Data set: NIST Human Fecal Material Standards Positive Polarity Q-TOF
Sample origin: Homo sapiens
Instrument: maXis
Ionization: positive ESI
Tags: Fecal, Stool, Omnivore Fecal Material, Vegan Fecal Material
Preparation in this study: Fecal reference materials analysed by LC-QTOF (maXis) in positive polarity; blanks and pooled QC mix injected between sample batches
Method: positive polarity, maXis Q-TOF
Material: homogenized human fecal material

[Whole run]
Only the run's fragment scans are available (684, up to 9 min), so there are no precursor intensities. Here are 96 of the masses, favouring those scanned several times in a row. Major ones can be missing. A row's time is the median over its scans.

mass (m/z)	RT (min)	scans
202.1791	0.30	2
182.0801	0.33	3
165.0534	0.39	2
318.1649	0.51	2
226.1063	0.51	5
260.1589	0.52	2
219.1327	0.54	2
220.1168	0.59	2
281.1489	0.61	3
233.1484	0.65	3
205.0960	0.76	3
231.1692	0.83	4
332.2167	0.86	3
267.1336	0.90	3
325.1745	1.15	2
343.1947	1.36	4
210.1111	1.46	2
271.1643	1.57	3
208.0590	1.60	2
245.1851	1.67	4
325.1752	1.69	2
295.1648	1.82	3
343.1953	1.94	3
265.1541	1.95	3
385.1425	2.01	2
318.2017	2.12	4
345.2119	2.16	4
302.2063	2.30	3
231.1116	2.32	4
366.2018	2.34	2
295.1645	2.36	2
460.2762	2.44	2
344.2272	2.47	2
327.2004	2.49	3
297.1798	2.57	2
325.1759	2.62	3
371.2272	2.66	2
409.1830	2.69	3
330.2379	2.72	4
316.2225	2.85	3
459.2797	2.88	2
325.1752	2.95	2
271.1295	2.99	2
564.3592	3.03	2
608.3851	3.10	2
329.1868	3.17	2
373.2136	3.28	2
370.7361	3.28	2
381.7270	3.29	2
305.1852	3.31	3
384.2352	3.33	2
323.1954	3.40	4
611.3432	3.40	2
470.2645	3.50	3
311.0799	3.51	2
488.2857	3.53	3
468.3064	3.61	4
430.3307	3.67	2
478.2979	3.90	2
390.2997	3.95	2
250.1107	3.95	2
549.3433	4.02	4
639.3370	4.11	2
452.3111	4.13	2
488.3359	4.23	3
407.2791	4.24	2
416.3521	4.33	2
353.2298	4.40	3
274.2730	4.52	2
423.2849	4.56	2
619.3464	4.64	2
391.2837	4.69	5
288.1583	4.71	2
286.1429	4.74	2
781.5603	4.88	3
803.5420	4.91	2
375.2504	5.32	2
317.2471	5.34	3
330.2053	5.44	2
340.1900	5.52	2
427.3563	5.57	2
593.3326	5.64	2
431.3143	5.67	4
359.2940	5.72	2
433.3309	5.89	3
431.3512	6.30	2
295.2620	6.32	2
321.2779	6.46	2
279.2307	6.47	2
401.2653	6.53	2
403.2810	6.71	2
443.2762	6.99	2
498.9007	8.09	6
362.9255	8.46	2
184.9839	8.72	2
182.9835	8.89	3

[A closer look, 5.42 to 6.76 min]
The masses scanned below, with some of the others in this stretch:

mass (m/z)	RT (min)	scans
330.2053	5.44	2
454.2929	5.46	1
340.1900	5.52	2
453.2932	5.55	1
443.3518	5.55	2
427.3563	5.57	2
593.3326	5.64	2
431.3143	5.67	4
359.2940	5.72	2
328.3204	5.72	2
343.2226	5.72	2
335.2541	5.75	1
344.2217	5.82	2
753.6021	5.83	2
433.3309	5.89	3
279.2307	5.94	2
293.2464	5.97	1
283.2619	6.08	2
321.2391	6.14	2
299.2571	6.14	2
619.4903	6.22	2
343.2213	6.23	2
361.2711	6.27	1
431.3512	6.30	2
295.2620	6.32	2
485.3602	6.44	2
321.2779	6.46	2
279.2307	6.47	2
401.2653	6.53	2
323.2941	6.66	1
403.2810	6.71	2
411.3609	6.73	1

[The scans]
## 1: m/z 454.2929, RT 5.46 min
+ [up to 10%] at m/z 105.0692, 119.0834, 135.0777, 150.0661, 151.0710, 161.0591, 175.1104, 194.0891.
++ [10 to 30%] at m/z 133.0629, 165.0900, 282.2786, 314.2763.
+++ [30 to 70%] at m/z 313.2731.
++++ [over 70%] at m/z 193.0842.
lysophosphatidylethanolamine; LPE 16:0; C21H44NO7P; [M+H]+.
Annotated peaks:
- 105.0692: C8H9+
- 119.0834: C9H11+
- 133.0629: C9H9O+
- 135.0777: C9H11O+
- 161.0591: C10H9O2+
- 165.0900: C10H13O2+
- 175.1104: C12H15O+
- 193.0842: C11H13O3+

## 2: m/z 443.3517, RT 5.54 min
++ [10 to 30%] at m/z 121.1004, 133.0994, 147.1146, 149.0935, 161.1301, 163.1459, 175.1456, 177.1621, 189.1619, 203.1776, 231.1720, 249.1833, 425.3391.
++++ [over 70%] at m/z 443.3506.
Likely formula C29H46O3 ([M+H]+, ion C29H47O3+). Confidence 0.87.
Annotated peaks:
- 121.1004: C9H13+
- 133.0994: C10H13+
- 147.1146: C11H15+
- 149.0935: C10H13O+
- 161.1301: C12H17+
- 163.1459: C12H19+
- 175.1456: C13H19+
- 177.1621: C13H21+
- 189.1619: C14H21+
- 203.1776: C15H23+
- 231.1720: C16H23O+
- 249.1833: C16H25O2+ loss of C13H22O
- 425.3391: C29H45O2+ loss of H2O
- 443.3506: precursor

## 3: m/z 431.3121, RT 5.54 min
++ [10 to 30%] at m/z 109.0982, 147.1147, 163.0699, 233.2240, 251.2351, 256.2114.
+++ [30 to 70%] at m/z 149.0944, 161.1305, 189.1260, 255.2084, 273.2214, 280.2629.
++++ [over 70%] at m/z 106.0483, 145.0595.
Tentatively N-3-hydroxy-13-methyl-hexadecanoyl glycyl-serine, CC(C)CCCCCCCCCCCC(O)CC(=O)NCC(=O)NC(CO)C(=O)O or a related isomer (C22H42N2O6, [M+H]+). Confidence 0.53. Likely class: Carboxylic acids and derivatives. A better scan would help confirm this.
Annotated peaks:
- 106.0483: C3H8NO3+
- 145.0595: C5H9N2O3+
- 147.1147: C11H15+
- 149.0944: C10H13O+
- 161.1305: C12H17+
- 163.0699: C5H11N2O4+
- 189.1260: C13H17O+
- 233.2240: C17H29+ loss of C5H14N2O6
- 251.2351: C17H31O+ loss of C5H12N2O5
- 255.2084: C19H27+

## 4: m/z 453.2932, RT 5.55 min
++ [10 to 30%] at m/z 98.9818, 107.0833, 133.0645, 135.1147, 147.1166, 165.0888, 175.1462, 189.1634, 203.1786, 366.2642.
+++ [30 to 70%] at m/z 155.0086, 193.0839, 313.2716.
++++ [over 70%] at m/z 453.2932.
Fragments with one fitting formula: 147.1166 C11H15+. No formula scored well. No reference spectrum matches.

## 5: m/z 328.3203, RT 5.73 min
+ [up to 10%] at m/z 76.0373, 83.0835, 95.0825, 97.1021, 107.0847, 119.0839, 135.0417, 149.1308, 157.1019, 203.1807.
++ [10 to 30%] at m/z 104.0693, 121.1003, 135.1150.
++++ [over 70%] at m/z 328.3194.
Composition C20H42NO2+; not identified further. Confidence 0.92.
Structure candidates for C20H41NO2 [M+H]+, most likely first:
- carboxymethyl-hexadecyl-dimethylazanium, CCCCCCCCCCCCCCCC[N+](C)(C)CC(=O)[O-] 0.16
- other 0.84
Annotated peaks:
- 76.0373: C2H6NO2+
- 83.0835: C6H11+
- 104.0693: C4H10NO2+
- 107.0847: C8H11+
- 119.0839: C9H11+
- 121.1003: C9H13+
- 135.1150: C10H15+
- 149.1308: C11H17+
- 328.3194: precursor

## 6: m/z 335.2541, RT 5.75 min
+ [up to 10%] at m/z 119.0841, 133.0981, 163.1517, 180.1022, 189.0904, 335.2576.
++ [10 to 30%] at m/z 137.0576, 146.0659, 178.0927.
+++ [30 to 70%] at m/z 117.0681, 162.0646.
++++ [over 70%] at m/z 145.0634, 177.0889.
Composition C19H36NaO3+; not identified further. Another ion of the same compound would help confirm this.

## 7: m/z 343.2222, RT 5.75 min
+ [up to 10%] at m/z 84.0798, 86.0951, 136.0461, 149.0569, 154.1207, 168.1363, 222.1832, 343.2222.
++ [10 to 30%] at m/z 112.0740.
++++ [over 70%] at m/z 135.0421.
Tentative composition C20H32NaO3+. A better scan would help confirm this. Confidence 0.74.
Annotated peaks:
- 135.0421: C8H7O2+
- 343.2222: precursor

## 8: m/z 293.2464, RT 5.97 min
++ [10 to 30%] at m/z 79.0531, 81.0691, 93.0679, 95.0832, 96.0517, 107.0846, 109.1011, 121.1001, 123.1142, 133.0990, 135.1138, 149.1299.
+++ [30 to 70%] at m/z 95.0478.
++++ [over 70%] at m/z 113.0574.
Composition C19H33O2+; not identified further. Confidence 0.98.
Structure candidates for C19H32O2 [M+H]+, most likely first:
- 2-methyl-4-tetradec-13-enyl-2H-furan-5-one, C=CCCCCCCCCCCCCC1=CC(C)OC1=O 0.07
- other 0.93
Annotated peaks:
- 79.0531: C6H7+
- 81.0691: C6H9+
- 93.0679: C7H9+
- 95.0478: C6H7O+ loss of C13H26O
- 95.0832: C7H11+ loss of C12H22O2
- 107.0846: C8H11+ loss of C11H22O2
- 109.1011: C8H13+ loss of C11H20O2
- 113.0574: C6H9O2+ loss of C13H24
- 121.1001: C9H13+ loss of C10H20O2
- 123.1142: C9H15+ loss of C10H18O2
- 133.0990: C10H13+ loss of C9H20O2
- 149.1299: C11H17+ loss of C8H16O2

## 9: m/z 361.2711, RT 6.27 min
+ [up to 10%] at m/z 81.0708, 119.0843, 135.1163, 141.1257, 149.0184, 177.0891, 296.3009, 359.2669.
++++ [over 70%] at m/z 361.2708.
Composition C21H38NaO3+; not identified further. Another ion of the same compound would help confirm this. Confidence 0.92.
Annotated peaks:
- 119.0843: C9H11+
- 135.1163: C10H15+
- 141.1257: C9H17O+
- 149.0184: C6H6NaO3+

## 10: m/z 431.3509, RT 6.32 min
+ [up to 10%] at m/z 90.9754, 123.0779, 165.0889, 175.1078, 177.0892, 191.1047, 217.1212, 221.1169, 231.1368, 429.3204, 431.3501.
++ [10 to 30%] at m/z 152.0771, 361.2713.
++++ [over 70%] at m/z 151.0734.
Composition C28H47O3+; not identified further. Confidence 1.00. Likely class: Prenol lipids.
Annotated peaks:
- 151.0734: C9H11O2+
- 165.0889: C10H13O2+
- 191.1047: C12H15O2+
- 217.1212: C14H17O2+
- 361.2713: C23H37O3+ loss of C5H10
- 431.3501: precursor

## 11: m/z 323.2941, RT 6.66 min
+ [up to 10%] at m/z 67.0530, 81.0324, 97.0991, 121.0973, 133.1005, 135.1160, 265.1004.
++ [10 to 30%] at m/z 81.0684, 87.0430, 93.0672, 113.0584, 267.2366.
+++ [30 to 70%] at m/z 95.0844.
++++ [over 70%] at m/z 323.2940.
Composition C21H39O2+; not identified further. Confidence 1.00.
Annotated peaks:
- 67.0530: C5H7+
- 81.0324: C5H5O+
- 81.0684: C6H9+
- 87.0430: C4H7O2+
- 95.0844: C7H11+
- 97.0991: C7H13+
- 113.0584: C6H9O2+
- 133.1005: C10H13+
- 135.1160: C10H15+ loss of C11H24O2
- 323.2940: precursor

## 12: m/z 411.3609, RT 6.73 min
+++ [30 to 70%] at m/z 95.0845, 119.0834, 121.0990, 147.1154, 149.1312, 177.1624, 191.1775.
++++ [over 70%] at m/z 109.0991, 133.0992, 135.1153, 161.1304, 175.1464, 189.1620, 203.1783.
Likely formula C29H46O ([M+H]+, ion C29H47O+). Confidence 0.83. Likely class: Prenol lipids.
Structure candidates for C29H46O [M+H]+, most likely first:
- CC1(C)CCC2CCC3(C)C(=CCC4C5(C)CCC(=O)C(C)(C)C5CCC43C)C2C1 0.29
- CC1CCC2(C)CCC3(C)C(=CCC4C5(C)CCC(=O)C(C)C5CCC43C)C2C1C 0.03
- other 0.68
Annotated peaks:
- 95.0845: C7H11+
- 109.0991: C8H13+
- 119.0834: C9H11+
- 121.0990: C9H13+
- 133.0992: C10H13+
- 135.1153: C10H15+
- 147.1154: C11H15+
- 149.1312: C11H17+
- 161.1304: C12H17+
- 175.1464: C13H19+
- 177.1624: C13H21+
- 189.1620: C14H21+
- 191.1775: C14H23+
- 203.1783: C15H23+

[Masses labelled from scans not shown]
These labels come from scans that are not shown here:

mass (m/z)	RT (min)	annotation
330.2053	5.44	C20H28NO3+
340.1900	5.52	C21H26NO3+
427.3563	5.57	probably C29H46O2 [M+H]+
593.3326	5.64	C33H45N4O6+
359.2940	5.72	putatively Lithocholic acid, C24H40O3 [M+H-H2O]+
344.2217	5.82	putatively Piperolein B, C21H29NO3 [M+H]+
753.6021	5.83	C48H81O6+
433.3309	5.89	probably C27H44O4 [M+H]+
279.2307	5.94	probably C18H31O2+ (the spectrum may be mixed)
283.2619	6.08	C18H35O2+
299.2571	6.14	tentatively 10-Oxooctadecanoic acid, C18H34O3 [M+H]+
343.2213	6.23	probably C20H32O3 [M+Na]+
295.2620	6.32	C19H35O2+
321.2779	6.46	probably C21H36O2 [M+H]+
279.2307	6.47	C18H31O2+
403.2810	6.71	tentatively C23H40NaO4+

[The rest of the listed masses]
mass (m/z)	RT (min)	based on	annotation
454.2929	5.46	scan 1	LPE 16:0, C21H44NO7P [M+H]+
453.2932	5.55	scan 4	not assigned
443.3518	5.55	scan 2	probably C29H46O3 [M+H]+
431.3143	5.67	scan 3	tentatively N-3-hydroxy-13-methyl-hexadecanoyl glycyl-serine or an isomer, C22H42N2O6 [M+H]+
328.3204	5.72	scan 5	C20H42NO2+
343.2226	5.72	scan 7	tentatively C20H32NaO3+
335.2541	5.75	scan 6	probably C19H36NaO3+
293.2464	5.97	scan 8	C19H33O2+
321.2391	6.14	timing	probably [M+Na]+ of the molecule that gives 299.2571 (tentatively 10-Oxooctadecanoic acid)
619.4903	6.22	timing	probably [2M+Na]+ of the molecule that gives 299.2571 (tentatively 10-Oxooctadecanoic acid)
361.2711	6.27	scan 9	probably C21H38NaO3+
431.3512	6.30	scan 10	C28H47O3+
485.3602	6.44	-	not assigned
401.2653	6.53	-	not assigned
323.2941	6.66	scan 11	C21H39O2+
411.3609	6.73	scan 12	probably C29H46O [M+H]+

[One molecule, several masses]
- At 6.14 min, 3 masses probably come from one molecule, tentatively 10-Oxooctadecanoic acid (C18H34O3): 299.2571 [M+H]+, 321.2391 [M+Na]+ and 619.4903 [2M+Na]+.